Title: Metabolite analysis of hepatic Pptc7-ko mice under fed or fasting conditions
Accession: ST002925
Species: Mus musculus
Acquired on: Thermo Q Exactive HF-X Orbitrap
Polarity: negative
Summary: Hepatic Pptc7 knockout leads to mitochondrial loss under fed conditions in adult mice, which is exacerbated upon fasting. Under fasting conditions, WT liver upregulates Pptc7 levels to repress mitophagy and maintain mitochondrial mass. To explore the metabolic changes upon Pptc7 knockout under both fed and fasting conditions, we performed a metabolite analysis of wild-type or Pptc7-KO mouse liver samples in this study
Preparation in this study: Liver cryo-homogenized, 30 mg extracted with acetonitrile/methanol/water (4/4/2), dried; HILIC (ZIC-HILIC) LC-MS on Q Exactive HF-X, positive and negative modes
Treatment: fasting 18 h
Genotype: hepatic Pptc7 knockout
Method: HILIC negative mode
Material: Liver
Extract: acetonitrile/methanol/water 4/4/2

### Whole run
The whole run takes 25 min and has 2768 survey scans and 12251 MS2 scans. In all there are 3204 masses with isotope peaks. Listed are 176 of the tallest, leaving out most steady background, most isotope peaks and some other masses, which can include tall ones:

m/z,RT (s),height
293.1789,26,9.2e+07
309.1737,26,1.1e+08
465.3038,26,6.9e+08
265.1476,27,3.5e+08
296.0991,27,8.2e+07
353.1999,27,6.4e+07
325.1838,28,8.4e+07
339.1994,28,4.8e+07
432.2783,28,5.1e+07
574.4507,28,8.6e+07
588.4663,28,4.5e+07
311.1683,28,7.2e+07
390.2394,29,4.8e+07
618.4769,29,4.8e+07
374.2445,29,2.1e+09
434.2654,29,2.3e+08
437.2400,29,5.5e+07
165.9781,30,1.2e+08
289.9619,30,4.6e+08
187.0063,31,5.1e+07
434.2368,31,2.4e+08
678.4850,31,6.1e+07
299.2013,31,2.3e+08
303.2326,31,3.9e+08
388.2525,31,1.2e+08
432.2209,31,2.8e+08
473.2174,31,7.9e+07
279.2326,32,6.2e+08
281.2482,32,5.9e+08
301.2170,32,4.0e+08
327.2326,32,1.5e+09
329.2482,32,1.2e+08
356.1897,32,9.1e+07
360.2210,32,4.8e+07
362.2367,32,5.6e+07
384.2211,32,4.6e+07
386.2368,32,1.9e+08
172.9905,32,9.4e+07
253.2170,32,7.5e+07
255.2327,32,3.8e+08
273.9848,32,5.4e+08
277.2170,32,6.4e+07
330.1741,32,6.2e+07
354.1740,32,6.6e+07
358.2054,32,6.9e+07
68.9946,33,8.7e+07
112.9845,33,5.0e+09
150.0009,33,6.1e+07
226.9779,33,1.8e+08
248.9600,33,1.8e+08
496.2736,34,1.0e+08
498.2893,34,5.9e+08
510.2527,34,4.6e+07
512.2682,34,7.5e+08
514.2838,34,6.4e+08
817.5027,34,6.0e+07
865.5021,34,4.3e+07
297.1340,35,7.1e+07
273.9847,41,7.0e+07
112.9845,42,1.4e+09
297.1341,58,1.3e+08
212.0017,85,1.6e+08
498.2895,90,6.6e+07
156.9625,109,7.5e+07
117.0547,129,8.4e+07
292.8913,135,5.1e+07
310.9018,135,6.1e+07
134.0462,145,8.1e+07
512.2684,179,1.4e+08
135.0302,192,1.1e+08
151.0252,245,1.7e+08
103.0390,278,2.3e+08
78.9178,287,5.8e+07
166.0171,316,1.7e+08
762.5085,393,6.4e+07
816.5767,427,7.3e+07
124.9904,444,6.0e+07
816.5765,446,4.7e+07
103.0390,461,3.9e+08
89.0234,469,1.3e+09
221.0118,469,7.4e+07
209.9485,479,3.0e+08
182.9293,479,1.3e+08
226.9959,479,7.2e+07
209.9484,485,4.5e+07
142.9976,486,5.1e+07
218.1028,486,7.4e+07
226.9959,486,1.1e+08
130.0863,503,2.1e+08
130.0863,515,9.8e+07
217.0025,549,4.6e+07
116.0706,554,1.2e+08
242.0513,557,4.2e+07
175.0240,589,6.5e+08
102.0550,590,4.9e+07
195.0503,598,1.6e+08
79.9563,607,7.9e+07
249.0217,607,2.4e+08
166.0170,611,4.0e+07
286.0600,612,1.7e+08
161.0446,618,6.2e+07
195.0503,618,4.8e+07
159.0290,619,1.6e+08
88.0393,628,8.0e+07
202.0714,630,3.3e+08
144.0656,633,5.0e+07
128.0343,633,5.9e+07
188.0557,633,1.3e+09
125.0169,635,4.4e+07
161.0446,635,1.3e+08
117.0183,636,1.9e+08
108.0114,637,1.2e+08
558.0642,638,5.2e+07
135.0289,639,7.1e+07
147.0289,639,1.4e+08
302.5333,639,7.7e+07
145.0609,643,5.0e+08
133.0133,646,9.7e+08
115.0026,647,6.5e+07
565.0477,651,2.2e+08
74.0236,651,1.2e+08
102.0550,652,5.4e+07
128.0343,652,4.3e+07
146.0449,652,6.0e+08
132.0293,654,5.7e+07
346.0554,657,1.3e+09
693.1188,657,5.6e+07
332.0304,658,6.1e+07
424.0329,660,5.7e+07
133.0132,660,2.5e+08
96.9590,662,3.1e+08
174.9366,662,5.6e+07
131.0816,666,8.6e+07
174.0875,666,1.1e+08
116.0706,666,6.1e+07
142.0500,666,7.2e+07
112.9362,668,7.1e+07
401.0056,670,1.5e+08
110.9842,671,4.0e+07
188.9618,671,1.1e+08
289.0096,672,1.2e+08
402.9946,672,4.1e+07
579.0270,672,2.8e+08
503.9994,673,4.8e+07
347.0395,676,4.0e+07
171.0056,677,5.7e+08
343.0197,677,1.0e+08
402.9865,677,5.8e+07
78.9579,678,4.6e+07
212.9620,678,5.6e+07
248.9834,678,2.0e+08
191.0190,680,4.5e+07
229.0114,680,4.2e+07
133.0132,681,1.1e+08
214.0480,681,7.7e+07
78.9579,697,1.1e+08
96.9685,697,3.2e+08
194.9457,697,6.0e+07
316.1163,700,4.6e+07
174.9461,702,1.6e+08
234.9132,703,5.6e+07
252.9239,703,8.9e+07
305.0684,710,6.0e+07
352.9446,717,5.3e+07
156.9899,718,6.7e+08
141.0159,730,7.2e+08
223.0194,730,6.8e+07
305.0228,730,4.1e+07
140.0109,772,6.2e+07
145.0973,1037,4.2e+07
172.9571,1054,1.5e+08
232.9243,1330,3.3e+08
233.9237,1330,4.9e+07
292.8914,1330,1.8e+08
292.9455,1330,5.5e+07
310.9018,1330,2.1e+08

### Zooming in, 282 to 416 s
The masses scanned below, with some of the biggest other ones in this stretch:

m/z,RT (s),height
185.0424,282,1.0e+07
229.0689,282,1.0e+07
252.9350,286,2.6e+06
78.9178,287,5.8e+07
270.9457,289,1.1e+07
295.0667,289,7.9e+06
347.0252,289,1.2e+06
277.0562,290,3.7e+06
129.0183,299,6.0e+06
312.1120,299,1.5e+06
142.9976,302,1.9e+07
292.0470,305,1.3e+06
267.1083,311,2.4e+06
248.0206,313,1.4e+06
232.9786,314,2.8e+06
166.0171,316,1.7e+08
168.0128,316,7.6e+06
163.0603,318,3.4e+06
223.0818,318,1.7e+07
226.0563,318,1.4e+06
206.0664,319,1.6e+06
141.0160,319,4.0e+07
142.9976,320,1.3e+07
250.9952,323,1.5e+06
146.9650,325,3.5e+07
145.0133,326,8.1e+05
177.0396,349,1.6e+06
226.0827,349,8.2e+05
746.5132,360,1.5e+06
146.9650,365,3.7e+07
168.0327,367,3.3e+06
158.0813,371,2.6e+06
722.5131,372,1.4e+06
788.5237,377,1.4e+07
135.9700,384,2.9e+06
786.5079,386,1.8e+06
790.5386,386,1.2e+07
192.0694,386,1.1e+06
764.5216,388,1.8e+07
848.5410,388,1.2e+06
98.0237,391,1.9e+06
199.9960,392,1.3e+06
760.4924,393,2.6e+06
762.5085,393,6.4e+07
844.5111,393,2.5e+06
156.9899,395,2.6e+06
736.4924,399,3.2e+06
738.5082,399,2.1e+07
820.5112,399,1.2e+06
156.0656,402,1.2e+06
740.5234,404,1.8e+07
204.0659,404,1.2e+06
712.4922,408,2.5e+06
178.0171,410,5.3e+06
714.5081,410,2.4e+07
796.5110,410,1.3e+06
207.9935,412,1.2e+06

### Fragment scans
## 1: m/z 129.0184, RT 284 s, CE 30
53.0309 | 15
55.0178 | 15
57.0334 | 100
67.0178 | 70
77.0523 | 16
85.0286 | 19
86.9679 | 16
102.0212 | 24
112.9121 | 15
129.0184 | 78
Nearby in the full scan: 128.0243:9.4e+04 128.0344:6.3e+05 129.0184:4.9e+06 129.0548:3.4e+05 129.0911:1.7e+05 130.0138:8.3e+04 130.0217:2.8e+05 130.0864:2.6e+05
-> Composition C5H5O4-; not identified further.
Peaks:
  m/z 129.0184 C5H5O4- precursor
  m/z 85.0286 C4H5O2- (loss of CO2)
  m/z 67.0178 C4H3O- (loss of CH2O3)
  m/z 57.0334 C3H5O- (loss of C2O3)
  m/z 55.0178 C3H3O- (loss of C2H2O3)

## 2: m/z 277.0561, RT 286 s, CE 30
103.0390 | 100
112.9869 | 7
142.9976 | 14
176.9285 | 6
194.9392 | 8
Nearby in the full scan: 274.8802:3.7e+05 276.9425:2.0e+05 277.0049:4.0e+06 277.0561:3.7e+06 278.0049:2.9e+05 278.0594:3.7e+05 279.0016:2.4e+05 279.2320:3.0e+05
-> Ion C10H13O9-, likely [M-H]- of C10H14O9; structure open. The spectrum may be mixed.
Peaks:
  m/z 142.9976 C5H3O5-
  m/z 112.9869 C4HO4-
  m/z 103.0390 C4H7O3-

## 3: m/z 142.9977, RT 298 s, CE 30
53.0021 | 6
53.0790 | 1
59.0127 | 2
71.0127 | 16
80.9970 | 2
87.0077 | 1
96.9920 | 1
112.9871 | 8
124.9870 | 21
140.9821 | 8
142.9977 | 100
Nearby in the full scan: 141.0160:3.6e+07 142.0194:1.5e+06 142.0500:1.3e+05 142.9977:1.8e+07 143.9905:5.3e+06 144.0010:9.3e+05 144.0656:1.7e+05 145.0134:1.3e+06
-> Composition C5H3O5-; not identified further.
Peaks:
  m/z 142.9977 C5H3O5- precursor
  m/z 112.9871 C4HO4- (loss of CH2O)
  m/z 96.9920 C4HO3- (loss of CH2O2)
  m/z 87.0077 C3H3O3- (loss of C2O2)
  m/z 80.9970 C4HO2- (loss of CH2O3)
  m/z 71.0127 C3H3O2- (loss of C2O3)
  m/z 59.0127 C2H3O2- (loss of C3O3)
  m/z 53.0021 C3HO- (loss of C2H2O4)

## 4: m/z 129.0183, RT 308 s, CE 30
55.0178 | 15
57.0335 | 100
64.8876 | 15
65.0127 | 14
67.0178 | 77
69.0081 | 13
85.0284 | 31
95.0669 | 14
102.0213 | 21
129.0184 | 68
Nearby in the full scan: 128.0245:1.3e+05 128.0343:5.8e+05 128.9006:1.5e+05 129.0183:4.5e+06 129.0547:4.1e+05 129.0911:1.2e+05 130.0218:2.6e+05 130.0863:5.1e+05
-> Composition C5H5O4-; not identified further.
Peaks:
  m/z 129.0184 C5H5O4- precursor
  m/z 85.0284 C4H5O2- (loss of CO2)
  m/z 67.0178 C4H3O- (loss of CH2O3)
  m/z 57.0335 C3H5O- (loss of C2O3)
  m/z 55.0178 C3H3O- (loss of C2H2O3)

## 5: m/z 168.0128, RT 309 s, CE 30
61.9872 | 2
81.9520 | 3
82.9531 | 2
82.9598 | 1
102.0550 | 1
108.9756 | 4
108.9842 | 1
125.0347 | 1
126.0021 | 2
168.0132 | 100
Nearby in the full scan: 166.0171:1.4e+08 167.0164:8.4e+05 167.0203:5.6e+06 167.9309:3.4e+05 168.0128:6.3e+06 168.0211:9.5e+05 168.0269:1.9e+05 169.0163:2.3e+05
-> Reads as inorganic or metal-containing ion.

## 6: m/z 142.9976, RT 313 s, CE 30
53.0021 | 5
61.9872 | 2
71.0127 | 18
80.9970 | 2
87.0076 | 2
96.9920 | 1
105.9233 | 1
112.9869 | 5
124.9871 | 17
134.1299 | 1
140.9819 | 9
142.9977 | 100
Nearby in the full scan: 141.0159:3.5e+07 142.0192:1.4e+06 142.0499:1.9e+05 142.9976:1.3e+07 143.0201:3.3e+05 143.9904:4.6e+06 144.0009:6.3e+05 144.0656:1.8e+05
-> Composition C5H3O5-; not identified further.
Peaks:
  m/z 142.9977 C5H3O5- precursor
  m/z 112.9869 C4HO4- (loss of CH2O)
  m/z 96.9920 C4HO3- (loss of CH2O2)
  m/z 87.0076 C3H3O3- (loss of C2O2)
  m/z 80.9970 C4HO2- (loss of CH2O3)
  m/z 71.0127 C3H3O2- (loss of C2O3)
  m/z 53.0021 C3HO- (loss of C2H2O4)

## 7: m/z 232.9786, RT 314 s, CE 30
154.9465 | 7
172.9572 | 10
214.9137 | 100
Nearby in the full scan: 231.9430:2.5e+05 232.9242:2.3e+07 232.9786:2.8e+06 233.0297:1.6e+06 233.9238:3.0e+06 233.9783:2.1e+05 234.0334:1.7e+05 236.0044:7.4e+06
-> Reads as inorganic or metal-containing ion. The spectrum may be mixed.

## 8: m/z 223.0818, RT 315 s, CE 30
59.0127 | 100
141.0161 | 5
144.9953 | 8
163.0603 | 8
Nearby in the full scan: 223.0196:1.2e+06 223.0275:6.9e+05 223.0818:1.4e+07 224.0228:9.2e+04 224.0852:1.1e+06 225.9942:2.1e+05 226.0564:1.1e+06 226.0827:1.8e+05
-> Composition C8H15O7-; not identified further.
Peaks:
  m/z 163.0603 C6H11O5- (loss of C2H4O2)
  m/z 59.0127 C2H3O2-
Ranked candidates for C6H12O5 [M+CH3COO]-:
  Rhamnose, CC1OC(O)C(O)C(O)C1O (0.49)
  1,5-anhydro-glucitol, OCC1OCC(O)C(O)C1O (0.08)
  other (0.43)

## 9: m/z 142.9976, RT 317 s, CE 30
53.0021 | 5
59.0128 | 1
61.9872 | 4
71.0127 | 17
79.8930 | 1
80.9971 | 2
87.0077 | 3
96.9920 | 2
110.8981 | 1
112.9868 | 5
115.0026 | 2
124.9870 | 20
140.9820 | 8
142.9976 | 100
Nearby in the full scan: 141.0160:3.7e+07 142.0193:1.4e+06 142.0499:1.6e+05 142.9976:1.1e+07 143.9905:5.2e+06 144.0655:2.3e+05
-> Composition C5H3O5-; not identified further.
Peaks:
  m/z 142.9976 C5H3O5- precursor
  m/z 115.0026 C4H3O4- (loss of CO)
  m/z 112.9868 C4HO4- (loss of CH2O)
  m/z 96.9920 C4HO3- (loss of CH2O2)
  m/z 87.0077 C3H3O3- (loss of C2O2)
  m/z 80.9971 C4HO2- (loss of CH2O3)
  m/z 71.0127 C3H3O2- (loss of C2O3)
  m/z 59.0128 C2H3O2- (loss of C3O3)
  m/z 53.0021 C3HO- (loss of C2H2O4)

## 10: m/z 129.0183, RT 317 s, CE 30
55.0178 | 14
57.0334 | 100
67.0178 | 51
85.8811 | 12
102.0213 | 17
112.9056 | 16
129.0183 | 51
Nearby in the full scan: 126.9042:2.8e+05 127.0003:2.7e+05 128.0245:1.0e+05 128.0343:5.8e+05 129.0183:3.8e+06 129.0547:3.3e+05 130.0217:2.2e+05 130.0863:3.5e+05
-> Composition C5H5O4-; not identified further.
Peaks:
  m/z 129.0183 C5H5O4- precursor
  m/z 67.0178 C4H3O- (loss of CH2O3)
  m/z 57.0334 C3H5O- (loss of C2O3)
  m/z 55.0178 C3H3O- (loss of C2H2O3)

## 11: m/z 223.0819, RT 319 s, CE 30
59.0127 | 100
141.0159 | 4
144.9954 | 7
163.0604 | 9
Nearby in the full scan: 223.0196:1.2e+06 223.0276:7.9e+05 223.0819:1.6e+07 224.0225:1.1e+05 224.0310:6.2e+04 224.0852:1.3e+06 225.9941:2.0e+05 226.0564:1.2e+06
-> Composition C8H15O7-; not identified further.
Peaks:
  m/z 163.0604 C6H11O5- (loss of C2H4O2)
  m/z 59.0127 C2H3O2-
Ranked candidates for C6H12O5 [M+CH3COO]-:
  Rhamnose, CC1OC(O)C(O)C(O)C1O (0.49)
  1,5-anhydro-glucitol, OCC1OCC(O)C(O)C1O (0.08)
  other (0.43)

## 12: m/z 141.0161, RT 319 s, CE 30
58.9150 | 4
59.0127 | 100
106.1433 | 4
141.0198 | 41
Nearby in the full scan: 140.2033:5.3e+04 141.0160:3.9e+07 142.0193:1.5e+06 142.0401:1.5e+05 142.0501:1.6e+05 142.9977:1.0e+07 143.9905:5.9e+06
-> Tentative composition C4H6NaO4-. Another ion of the same compound would help confirm this.
Peaks:
  m/z 59.0127 C2H3O2- (loss of C2H3NaO2)

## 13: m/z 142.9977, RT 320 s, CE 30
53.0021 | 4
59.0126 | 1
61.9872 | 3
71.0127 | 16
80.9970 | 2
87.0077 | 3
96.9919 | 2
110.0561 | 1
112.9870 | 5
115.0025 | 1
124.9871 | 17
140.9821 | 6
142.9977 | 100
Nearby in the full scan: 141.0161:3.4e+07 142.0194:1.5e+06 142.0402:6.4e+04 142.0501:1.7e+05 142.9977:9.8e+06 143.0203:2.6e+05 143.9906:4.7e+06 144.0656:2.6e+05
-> Composition C5H3O5-; not identified further.
Peaks:
  m/z 142.9977 C5H3O5- precursor
  m/z 115.0025 C4H3O4- (loss of CO)
  m/z 112.9870 C4HO4- (loss of CH2O)
  m/z 96.9919 C4HO3- (loss of CH2O2)
  m/z 87.0077 C3H3O3- (loss of C2O2)
  m/z 80.9970 C4HO2- (loss of CH2O3)
  m/z 71.0127 C3H3O2- (loss of C2O3)
  m/z 59.0126 C2H3O2- (loss of C3O3)
  m/z 53.0021 C3HO- (loss of C2H2O4)

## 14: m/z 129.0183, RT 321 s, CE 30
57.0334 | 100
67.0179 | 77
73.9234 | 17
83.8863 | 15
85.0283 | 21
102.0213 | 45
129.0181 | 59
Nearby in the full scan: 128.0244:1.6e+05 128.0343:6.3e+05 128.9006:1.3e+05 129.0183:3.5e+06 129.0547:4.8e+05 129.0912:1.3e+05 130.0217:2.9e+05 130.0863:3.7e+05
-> Composition C5H5O4-; not identified further.
Peaks:
  m/z 129.0181 C5H5O4- precursor
  m/z 85.0283 C4H5O2- (loss of CO2)
  m/z 67.0179 C4H3O- (loss of CH2O3)
  m/z 57.0334 C3H5O- (loss of C2O3)

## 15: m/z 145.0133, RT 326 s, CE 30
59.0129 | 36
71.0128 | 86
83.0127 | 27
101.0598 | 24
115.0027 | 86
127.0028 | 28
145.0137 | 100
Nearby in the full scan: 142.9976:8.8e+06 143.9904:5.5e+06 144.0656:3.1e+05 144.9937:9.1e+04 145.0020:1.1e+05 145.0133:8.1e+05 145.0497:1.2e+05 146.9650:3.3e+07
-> Composition C5H5O5-; not identified further.
Peaks:
  m/z 145.0137 C5H5O5- precursor
  m/z 127.0028 C5H3O4- (loss of H2O)
  m/z 115.0027 C4H3O4- (loss of CH2O)
  m/z 83.0127 C4H3O2- (loss of CH2O3)
  m/z 71.0128 C3H3O2- (loss of C2H2O3)
  m/z 59.0129 C2H3O2- (loss of C3H2O3)

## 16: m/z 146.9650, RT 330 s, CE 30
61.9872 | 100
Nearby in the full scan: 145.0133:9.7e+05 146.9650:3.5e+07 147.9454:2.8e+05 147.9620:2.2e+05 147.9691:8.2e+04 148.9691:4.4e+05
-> Reads as inorganic or metal-containing ion.

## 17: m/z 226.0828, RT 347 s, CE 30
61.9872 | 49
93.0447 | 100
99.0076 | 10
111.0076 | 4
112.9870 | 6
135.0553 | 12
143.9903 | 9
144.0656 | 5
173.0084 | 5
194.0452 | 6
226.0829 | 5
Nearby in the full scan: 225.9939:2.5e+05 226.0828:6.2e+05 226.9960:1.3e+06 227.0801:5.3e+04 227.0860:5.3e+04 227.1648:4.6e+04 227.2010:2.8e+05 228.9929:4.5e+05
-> Formula only (level 4): ion C9H12N3O4-; adduct uncertain.
Peaks:
  m/z 226.0829 C9H12N3O4- precursor
  m/z 144.0656 C6H10NO3- (loss of C3H2N2O)
  m/z 135.0553 C7H7N2O- (loss of C2H5NO3)
  m/z 112.9870 C4HO4-
  m/z 111.0076 C5H3O3-
  m/z 99.0076 C4H3O3-
  m/z 93.0447 C5H5N2-

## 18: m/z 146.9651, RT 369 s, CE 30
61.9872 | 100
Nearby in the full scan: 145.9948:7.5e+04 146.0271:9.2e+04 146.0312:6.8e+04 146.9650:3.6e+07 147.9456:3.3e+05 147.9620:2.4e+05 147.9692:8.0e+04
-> Reads as inorganic or metal-containing ion.

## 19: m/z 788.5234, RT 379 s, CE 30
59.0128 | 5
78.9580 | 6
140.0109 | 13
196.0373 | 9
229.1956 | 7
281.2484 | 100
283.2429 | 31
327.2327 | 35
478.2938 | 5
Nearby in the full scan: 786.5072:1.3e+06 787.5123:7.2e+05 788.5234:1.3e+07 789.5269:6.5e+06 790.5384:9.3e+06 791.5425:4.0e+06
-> The fragments point to phosphatidylethanolamine: PE 18:1_22:6, C45H76NO8P, [M-H]-.
Peaks:
  m/z 478.2938 C30H40NO4-
  m/z 229.1956 C17H25-
  m/z 196.0373 C5H11NO5P-
  m/z 140.0109 C2H7NO4P-
  m/z 78.9580 O3P-
  m/z 59.0128 C2H3O2-

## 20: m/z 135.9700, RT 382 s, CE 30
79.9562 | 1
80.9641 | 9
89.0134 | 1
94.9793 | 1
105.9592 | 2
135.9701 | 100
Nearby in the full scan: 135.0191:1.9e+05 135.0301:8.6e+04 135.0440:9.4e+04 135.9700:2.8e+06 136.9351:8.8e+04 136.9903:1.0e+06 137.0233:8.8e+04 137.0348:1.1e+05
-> Ion C2H2NO4S-, likely [M-H]- of C2H3NO4S; structure open.
Peaks:
  m/z 135.9701 C2H2NO4S- precursor
  m/z 105.9592 CNO3S- (loss of CH2O)
  m/z 80.9641 HO3S- (loss of C2HNO)
Ranked candidates for C2H3NO4S [M-H]-:
  isocyanatomethanesulfonic acid, O=C=NCS(=O)(=O)O (0.19)
  O=C1COS(=O)(=O)N1 (in silico) (0.05)
  other (0.76)

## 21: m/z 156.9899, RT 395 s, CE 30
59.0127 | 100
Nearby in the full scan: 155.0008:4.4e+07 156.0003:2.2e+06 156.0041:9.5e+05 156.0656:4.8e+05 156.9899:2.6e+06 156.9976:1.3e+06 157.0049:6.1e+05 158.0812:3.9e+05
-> Neutral losses: H3PO4 to 59.0127. No confident formula. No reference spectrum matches. The spectrum may be mixed.

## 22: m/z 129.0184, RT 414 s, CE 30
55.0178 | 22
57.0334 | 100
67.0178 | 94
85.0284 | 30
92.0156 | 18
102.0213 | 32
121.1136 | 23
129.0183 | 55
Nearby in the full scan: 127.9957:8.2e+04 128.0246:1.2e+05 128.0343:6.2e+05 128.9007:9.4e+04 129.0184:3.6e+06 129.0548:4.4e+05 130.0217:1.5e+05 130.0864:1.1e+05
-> Composition C5H5O4-; not identified further.
Peaks:
  m/z 129.0183 C5H5O4- precursor
  m/z 85.0284 C4H5O2- (loss of CO2)
  m/z 67.0178 C4H3O- (loss of CH2O3)
  m/z 57.0334 C3H5O- (loss of C2O3)
  m/z 55.0178 C3H3O- (loss of C2H2O3)

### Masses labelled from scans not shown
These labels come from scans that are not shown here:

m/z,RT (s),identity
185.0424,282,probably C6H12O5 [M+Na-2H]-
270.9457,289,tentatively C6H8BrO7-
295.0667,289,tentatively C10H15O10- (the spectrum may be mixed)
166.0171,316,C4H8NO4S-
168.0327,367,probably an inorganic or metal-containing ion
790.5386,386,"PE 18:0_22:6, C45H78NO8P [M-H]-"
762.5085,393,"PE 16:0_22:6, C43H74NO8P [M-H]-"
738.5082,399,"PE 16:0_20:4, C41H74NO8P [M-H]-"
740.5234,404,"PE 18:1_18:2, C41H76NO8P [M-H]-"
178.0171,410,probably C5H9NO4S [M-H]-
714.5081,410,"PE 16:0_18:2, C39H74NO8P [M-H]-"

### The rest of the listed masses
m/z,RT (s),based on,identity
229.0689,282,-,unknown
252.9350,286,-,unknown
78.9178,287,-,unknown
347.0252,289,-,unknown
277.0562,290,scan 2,probably C10H14O9 [M-H]- (the spectrum may be mixed)
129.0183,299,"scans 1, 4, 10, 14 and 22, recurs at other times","C5H5O4- (perhaps background, or a peak's tail)"
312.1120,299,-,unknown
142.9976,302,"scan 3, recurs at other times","C5H3O5- (perhaps background, or a peak's tail)"
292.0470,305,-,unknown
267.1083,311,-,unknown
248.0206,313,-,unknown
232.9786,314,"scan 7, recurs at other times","probably an inorganic or metal-containing ion (perhaps background, or a peak's tail)"
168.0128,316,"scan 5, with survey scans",probably an isotope peak of 166.0171
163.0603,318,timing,probably [M-H]- of the molecule that gives 223.0818 (C6H12O5)
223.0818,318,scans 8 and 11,"C8H15O7-, which with 163.0603 and 226.0563 fits [M+CH3COO]- of C6H12O5"
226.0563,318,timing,probably [M+NO3]- of the molecule that gives 223.0818 (C6H12O5)
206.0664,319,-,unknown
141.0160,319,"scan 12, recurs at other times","tentatively C4H6NaO4- (perhaps background, or a peak's tail)"
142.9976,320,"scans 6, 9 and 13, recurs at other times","C5H3O5- (perhaps background, or a peak's tail)"
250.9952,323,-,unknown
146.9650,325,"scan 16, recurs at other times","probably an inorganic or metal-containing ion (perhaps background, or a peak's tail)"
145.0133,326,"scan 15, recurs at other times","C5H5O5- (perhaps background, or a peak's tail)"
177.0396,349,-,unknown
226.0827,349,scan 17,C9H12N3O4-
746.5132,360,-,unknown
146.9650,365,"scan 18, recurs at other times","probably an inorganic or metal-containing ion (perhaps background, or a peak's tail)"
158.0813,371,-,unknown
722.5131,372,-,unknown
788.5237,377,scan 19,"PE 18:1_22:6, C45H76NO8P [M-H]-"
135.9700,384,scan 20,probably C2H3NO4S [M-H]-
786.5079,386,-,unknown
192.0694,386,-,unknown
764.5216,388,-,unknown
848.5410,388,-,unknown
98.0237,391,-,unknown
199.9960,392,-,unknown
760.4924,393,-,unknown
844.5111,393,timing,probably [M-H+CH3COONa]- of the molecule that gives 762.5085 (PE 16:0_22:6)
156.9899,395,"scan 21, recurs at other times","unknown (perhaps background, or a peak's tail)"
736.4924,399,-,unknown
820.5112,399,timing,probably [M-H+CH3COONa]- of the molecule that gives 738.5082 (PE 16:0_20:4)
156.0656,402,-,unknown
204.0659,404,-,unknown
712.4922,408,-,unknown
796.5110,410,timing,probably [M-H+CH3COONa]- of the molecule that gives 714.5081 (PE 16:0_18:2)
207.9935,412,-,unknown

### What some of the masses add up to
- At 318 s, 3 masses probably come from one molecule, C6H12O5: 223.0818 [M+CH3COO]-, 163.0603 [M-H]- and 226.0563 [M+NO3]-.
- At 393 s, 2 masses probably come from one molecule, PE 16:0_22:6 (C43H74NO8P): 762.5085 [M-H]- and 844.5111 [M-H+CH3COONa]-.
- At 399 s, 2 masses probably come from one molecule, PE 16:0_20:4 (C41H74NO8P): 738.5082 [M-H]- and 820.5112 [M-H+CH3COONa]-.
- At 410 s, 2 masses probably come from one molecule, PE 16:0_18:2 (C39H74NO8P): 714.5081 [M-H]- and 796.5110 [M-H+CH3COONa]-.